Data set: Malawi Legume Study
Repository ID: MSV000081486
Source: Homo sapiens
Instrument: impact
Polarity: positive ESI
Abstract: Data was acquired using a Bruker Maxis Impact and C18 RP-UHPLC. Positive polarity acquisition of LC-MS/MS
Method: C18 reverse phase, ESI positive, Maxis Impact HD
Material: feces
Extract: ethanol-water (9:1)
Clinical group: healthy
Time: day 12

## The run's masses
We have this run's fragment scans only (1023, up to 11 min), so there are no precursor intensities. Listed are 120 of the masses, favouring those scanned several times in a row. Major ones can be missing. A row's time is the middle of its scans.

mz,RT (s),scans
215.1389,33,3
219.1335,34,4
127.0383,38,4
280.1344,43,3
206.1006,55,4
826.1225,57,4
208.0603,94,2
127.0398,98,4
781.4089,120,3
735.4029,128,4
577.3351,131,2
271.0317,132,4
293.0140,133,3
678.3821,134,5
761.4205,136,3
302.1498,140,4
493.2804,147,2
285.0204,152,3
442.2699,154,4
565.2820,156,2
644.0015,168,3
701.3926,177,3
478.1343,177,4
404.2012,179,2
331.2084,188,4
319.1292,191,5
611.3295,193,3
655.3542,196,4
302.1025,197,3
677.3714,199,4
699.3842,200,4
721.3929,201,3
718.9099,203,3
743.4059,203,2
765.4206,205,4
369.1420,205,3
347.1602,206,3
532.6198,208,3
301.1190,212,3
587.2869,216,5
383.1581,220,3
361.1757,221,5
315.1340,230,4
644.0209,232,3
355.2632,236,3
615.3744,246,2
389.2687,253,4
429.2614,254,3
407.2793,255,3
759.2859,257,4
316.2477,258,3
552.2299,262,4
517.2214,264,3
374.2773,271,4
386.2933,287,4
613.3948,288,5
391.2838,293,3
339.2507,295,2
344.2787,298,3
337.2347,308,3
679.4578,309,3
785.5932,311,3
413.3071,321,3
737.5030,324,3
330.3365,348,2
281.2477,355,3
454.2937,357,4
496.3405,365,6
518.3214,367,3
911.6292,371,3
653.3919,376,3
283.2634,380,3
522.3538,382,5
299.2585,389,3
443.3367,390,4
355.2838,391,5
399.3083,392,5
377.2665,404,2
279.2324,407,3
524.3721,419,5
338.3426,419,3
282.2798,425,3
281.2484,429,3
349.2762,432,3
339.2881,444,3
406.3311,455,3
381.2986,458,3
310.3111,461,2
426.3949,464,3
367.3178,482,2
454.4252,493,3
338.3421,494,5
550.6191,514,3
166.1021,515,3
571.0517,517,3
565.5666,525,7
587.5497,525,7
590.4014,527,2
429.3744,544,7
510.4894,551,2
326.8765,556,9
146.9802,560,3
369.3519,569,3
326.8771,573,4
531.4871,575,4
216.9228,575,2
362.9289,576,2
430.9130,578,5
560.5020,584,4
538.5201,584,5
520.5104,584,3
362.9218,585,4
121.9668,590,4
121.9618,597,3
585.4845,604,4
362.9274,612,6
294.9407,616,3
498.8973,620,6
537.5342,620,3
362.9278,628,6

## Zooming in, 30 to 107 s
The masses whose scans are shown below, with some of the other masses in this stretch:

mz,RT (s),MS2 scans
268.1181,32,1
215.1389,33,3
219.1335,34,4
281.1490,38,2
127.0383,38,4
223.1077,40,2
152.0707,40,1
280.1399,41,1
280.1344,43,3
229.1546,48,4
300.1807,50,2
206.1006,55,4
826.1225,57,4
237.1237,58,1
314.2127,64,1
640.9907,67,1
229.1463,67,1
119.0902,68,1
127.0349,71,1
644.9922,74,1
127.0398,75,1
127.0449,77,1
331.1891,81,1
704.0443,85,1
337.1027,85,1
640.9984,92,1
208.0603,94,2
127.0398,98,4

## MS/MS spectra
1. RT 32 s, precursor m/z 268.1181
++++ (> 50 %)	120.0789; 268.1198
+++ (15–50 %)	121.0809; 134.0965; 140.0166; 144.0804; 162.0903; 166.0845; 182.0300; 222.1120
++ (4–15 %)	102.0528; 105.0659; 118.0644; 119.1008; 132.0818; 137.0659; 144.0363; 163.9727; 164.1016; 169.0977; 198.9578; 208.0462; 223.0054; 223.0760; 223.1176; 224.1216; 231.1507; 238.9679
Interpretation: Likely formula C13H17NO5 ([M+H]+, ion C13H18NO5+). Estimated probability 0.79. Likely class: Carboxylic acids and derivatives.
Candidates for C13H17NO5 [M+H]+, with the chance of each: 2-[[2-(2-hydroxyethoxy)acetyl]amino]-3-phenylpropanoic acid, O=C(COCCO)NC(Cc1ccccc1)C(=O)O: 0.14 | something else: 0.86
Peaks: m/z 118.0644 C8H8N+ | m/z 132.0818 C9H10N+ | m/z 134.0965 C9H12N+ | m/z 144.0804 C10H10N+ | m/z 162.0903 C10H12NO+ | m/z 222.1120 C12H16NO3+ (loss of CH2O2) | m/z 268.1198 C13H18NO5+ (precursor)

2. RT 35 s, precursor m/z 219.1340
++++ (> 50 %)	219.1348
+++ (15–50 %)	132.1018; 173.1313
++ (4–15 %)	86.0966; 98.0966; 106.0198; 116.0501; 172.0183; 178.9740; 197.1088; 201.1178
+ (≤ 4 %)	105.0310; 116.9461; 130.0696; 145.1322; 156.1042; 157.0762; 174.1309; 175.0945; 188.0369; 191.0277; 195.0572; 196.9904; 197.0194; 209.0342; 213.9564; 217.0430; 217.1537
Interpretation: [M+H]+ of C9H18N2O4; a weak lead is Serylleucine, CC(C)CC(NC(=O)C(N)CO)C(=O)O or something close to it. Estimated probability 0.58. Likely class: Carboxylic acids and derivatives.
Candidates for C9H18N2O4 [M+H]+, with the chance of each: Serylleucine, CC(C)CC(NC(=O)C(N)CO)C(=O)O: 0.23 | CC(C)CC(NC(=O)C(O)CN)C(=O)O: 0.05 | Ser-Ile, CCC(C)C(NC(=O)C(N)CO)C(=O)O: 0.05 | something else: 0.67
Peaks: m/z 86.0966 C5H12N+ | m/z 98.0966 C6H12N+ | m/z 116.0501 C8H6N+ | m/z 132.1018 C6H14NO2+ (loss of C3H5NO2) | m/z 219.1348 C9H19N2O4+ (precursor)

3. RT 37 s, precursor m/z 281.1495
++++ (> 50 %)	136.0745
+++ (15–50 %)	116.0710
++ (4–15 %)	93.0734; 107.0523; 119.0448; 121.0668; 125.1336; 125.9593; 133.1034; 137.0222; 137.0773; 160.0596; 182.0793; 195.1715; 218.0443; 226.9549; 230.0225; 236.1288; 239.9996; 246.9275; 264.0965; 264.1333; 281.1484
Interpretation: Likely formula C14H20N2O4 ([M+H]+, ion C14H21N2O4+). Estimated probability 0.98. Likely class: Carboxylic acids and derivatives.
Peaks: m/z 116.0710 C5H10NO2+ | m/z 119.0448 C3H7N2O3+ | m/z 125.1336 C9H17+ | m/z 136.0745 C8H10NO+ | m/z 137.0222 C7H5O3+ | m/z 160.0596 C6H10NO4+ | m/z 236.1288 C13H18NO3+ (loss of CH3NO) | m/z 281.1484 C14H21N2O4+ (precursor)

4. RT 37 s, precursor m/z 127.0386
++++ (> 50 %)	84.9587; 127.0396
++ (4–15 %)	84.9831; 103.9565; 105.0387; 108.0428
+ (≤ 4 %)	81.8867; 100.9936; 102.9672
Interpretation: Tentative composition C6H7O3+. This scan alone may not settle the call.

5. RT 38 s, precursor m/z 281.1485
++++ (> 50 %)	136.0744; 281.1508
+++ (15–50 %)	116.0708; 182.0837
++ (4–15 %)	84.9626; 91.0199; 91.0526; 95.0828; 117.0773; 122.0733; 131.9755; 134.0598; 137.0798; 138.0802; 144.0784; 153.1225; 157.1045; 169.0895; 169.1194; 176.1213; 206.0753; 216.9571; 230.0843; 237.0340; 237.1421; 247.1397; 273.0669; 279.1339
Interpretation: The ion is C14H21N2O4+. This scan alone may not settle the call.

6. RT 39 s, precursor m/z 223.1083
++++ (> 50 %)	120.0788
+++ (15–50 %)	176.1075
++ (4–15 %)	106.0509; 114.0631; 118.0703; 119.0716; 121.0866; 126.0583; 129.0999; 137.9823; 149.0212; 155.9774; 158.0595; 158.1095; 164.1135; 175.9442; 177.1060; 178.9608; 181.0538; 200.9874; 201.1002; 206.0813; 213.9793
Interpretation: Likely formula C11H14N2O3 ([M+H]+, ion C11H15N2O3+). Estimated probability 0.95.
Peaks: m/z 106.0509 C3H8NO3+ | m/z 119.0716 C5H11O3+ | m/z 158.0595 C10H8NO+ | m/z 206.0813 C11H12NO3+ (loss of NH3)

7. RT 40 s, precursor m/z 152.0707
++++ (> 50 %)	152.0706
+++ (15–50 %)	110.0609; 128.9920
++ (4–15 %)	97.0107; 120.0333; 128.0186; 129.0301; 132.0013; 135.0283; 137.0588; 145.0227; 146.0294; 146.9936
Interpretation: Likely formula C8H9NO2 ([M+H]+, ion C8H10NO2+).

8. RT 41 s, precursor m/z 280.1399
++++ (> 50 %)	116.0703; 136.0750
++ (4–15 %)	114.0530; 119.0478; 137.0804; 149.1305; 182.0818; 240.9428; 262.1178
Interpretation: Tentative formulas, best first: C11H22NO7+, score 0.47. Fragments with one fitting formula: 116.0703 C5H10NO2+.

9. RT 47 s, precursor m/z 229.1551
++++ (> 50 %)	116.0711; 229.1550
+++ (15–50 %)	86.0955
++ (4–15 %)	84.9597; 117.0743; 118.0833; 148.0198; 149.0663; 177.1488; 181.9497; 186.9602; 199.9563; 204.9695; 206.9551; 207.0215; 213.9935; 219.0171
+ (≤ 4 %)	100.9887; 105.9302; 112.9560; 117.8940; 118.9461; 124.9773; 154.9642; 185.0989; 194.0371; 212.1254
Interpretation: Likely formula C11H20N2O3 ([M+H]+, ion C11H21N2O3+). Estimated probability 0.92. Likely class: Carboxylic acids and derivatives.
Candidates for C11H20N2O3 [M+H]+, with the chance of each: H-Ile-Pro-OH, CCC(C)C(N)C(=O)N1CCCC1C(=O)O: 0.20 | Leucylproline, CC(C)CC(N)C(=O)N1CCCC1C(=O)O: 0.09 | something else: 0.71
Peaks: m/z 86.0955 C5H12N+ | m/z 116.0711 C5H10NO2+ | m/z 229.1550 C11H21N2O3+ (precursor)

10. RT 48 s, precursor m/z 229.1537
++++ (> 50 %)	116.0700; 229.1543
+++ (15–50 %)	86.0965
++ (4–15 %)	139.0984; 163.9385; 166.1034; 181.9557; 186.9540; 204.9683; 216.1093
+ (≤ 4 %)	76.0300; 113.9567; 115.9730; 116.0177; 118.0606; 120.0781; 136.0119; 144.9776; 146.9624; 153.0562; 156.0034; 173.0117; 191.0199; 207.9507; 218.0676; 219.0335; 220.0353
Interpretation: Likely formula C11H20N2O3 ([M+H]+, ion C11H21N2O3+). Estimated probability 0.91. Likely class: Carboxylic acids and derivatives. This scan alone may not settle the call.
Candidates for C11H20N2O3 [M+H]+, with the chance of each: H-Ile-Pro-OH, CCC(C)C(N)C(=O)N1CCCC1C(=O)O: 0.09 | Leucylproline, CC(C)CC(N)C(=O)N1CCCC1C(=O)O: 0.07 | something else: 0.84
Peaks: m/z 86.0965 C5H12N+ | m/z 116.0700 C5H10NO2+ | m/z 229.1543 C11H21N2O3+ (precursor)

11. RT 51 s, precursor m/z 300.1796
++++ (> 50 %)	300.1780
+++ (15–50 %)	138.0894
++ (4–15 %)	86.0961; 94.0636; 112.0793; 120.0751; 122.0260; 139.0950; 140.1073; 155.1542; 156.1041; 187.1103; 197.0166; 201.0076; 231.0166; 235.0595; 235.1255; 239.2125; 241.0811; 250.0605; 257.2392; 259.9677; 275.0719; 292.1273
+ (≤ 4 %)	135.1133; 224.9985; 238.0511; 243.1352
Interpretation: Tentative composition C15H26NO5+.

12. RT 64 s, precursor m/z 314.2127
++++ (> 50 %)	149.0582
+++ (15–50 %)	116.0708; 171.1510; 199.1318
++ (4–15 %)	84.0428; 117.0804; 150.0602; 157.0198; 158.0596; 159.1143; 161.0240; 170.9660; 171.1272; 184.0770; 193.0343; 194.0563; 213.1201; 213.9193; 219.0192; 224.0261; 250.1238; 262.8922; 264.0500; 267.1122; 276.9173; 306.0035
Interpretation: Tentative composition C20H28NO2+.

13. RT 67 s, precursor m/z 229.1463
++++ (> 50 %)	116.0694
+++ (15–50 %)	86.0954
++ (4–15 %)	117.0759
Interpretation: Fragments with one fitting formula: 86.0954 C5H12N+.

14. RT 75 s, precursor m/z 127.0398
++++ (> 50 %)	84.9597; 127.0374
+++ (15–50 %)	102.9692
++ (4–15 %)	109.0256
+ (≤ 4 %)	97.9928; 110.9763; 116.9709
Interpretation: Reads as inorganic or metal-containing ion. Estimated probability 0.80.

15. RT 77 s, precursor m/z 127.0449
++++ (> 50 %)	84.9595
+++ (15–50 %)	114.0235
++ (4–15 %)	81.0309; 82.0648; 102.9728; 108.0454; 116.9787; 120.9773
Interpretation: Reads as inorganic or metal-containing ion. Estimated probability 0.80.

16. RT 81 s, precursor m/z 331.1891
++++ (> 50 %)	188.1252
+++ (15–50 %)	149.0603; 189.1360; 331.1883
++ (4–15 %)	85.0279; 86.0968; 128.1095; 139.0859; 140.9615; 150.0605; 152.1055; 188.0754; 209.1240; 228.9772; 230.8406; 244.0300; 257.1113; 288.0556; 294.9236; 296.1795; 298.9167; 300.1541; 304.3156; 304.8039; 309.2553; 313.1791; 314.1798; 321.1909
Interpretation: Tentative composition C18H28NaO4+. This scan alone may not settle the call. Some main peaks are unassigned, so the spectrum may be mixed.

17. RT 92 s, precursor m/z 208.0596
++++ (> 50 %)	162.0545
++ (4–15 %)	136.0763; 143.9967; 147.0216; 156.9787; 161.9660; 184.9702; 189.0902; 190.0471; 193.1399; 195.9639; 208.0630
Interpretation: Likely formula C10H9NO4 ([M+H]+, ion C10H10NO4+). This scan alone may not settle the call. Estimated probability 0.85.
Peaks: m/z 136.0763 C8H10NO+ (loss of C2O3) | m/z 162.0545 C9H8NO2+ (loss of CH2O2) | m/z 208.0630 C10H10NO4+ (precursor)

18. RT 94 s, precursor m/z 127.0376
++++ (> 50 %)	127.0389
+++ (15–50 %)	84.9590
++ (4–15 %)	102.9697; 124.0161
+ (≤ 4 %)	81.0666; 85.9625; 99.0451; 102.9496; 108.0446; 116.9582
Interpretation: Reads as inorganic or metal-containing ion. This scan alone may not settle the call. Estimated probability 0.56.

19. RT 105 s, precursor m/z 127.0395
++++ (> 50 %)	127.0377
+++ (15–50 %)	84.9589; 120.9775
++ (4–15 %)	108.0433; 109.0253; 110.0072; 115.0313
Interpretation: Tentative composition C6H7O3+. This scan alone may not settle the call.

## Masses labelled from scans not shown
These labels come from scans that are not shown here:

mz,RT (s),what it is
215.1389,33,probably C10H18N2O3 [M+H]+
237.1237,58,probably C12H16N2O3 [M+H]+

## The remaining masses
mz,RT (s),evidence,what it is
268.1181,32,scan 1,probably C13H17NO5 [M+H]+
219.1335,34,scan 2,"tentatively Serylleucine or an isomer, C9H18N2O4 [M+H]+"
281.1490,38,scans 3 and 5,probably C14H20N2O4 [M+H]+
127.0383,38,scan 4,tentatively C6H7O3+
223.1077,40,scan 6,probably C11H14N2O3 [M+H]+
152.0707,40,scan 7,probably C8H9NO2 [M+H]+
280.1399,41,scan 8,not assigned
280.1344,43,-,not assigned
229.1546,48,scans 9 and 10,probably C11H20N2O3 [M+H]+
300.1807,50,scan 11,tentatively C15H26NO5+
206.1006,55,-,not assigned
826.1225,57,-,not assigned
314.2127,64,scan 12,tentatively C20H28NO2+
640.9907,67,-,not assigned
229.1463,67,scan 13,not assigned
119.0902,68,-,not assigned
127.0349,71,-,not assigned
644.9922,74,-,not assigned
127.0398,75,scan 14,probably an inorganic or metal-containing ion
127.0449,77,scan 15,probably an inorganic or metal-containing ion
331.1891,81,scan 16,tentatively C18H28NaO4+ (the spectrum may be mixed)
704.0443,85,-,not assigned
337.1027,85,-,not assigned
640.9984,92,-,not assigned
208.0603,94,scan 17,probably C10H9NO4 [M+H]+
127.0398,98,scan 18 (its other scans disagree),probably an inorganic or metal-containing ion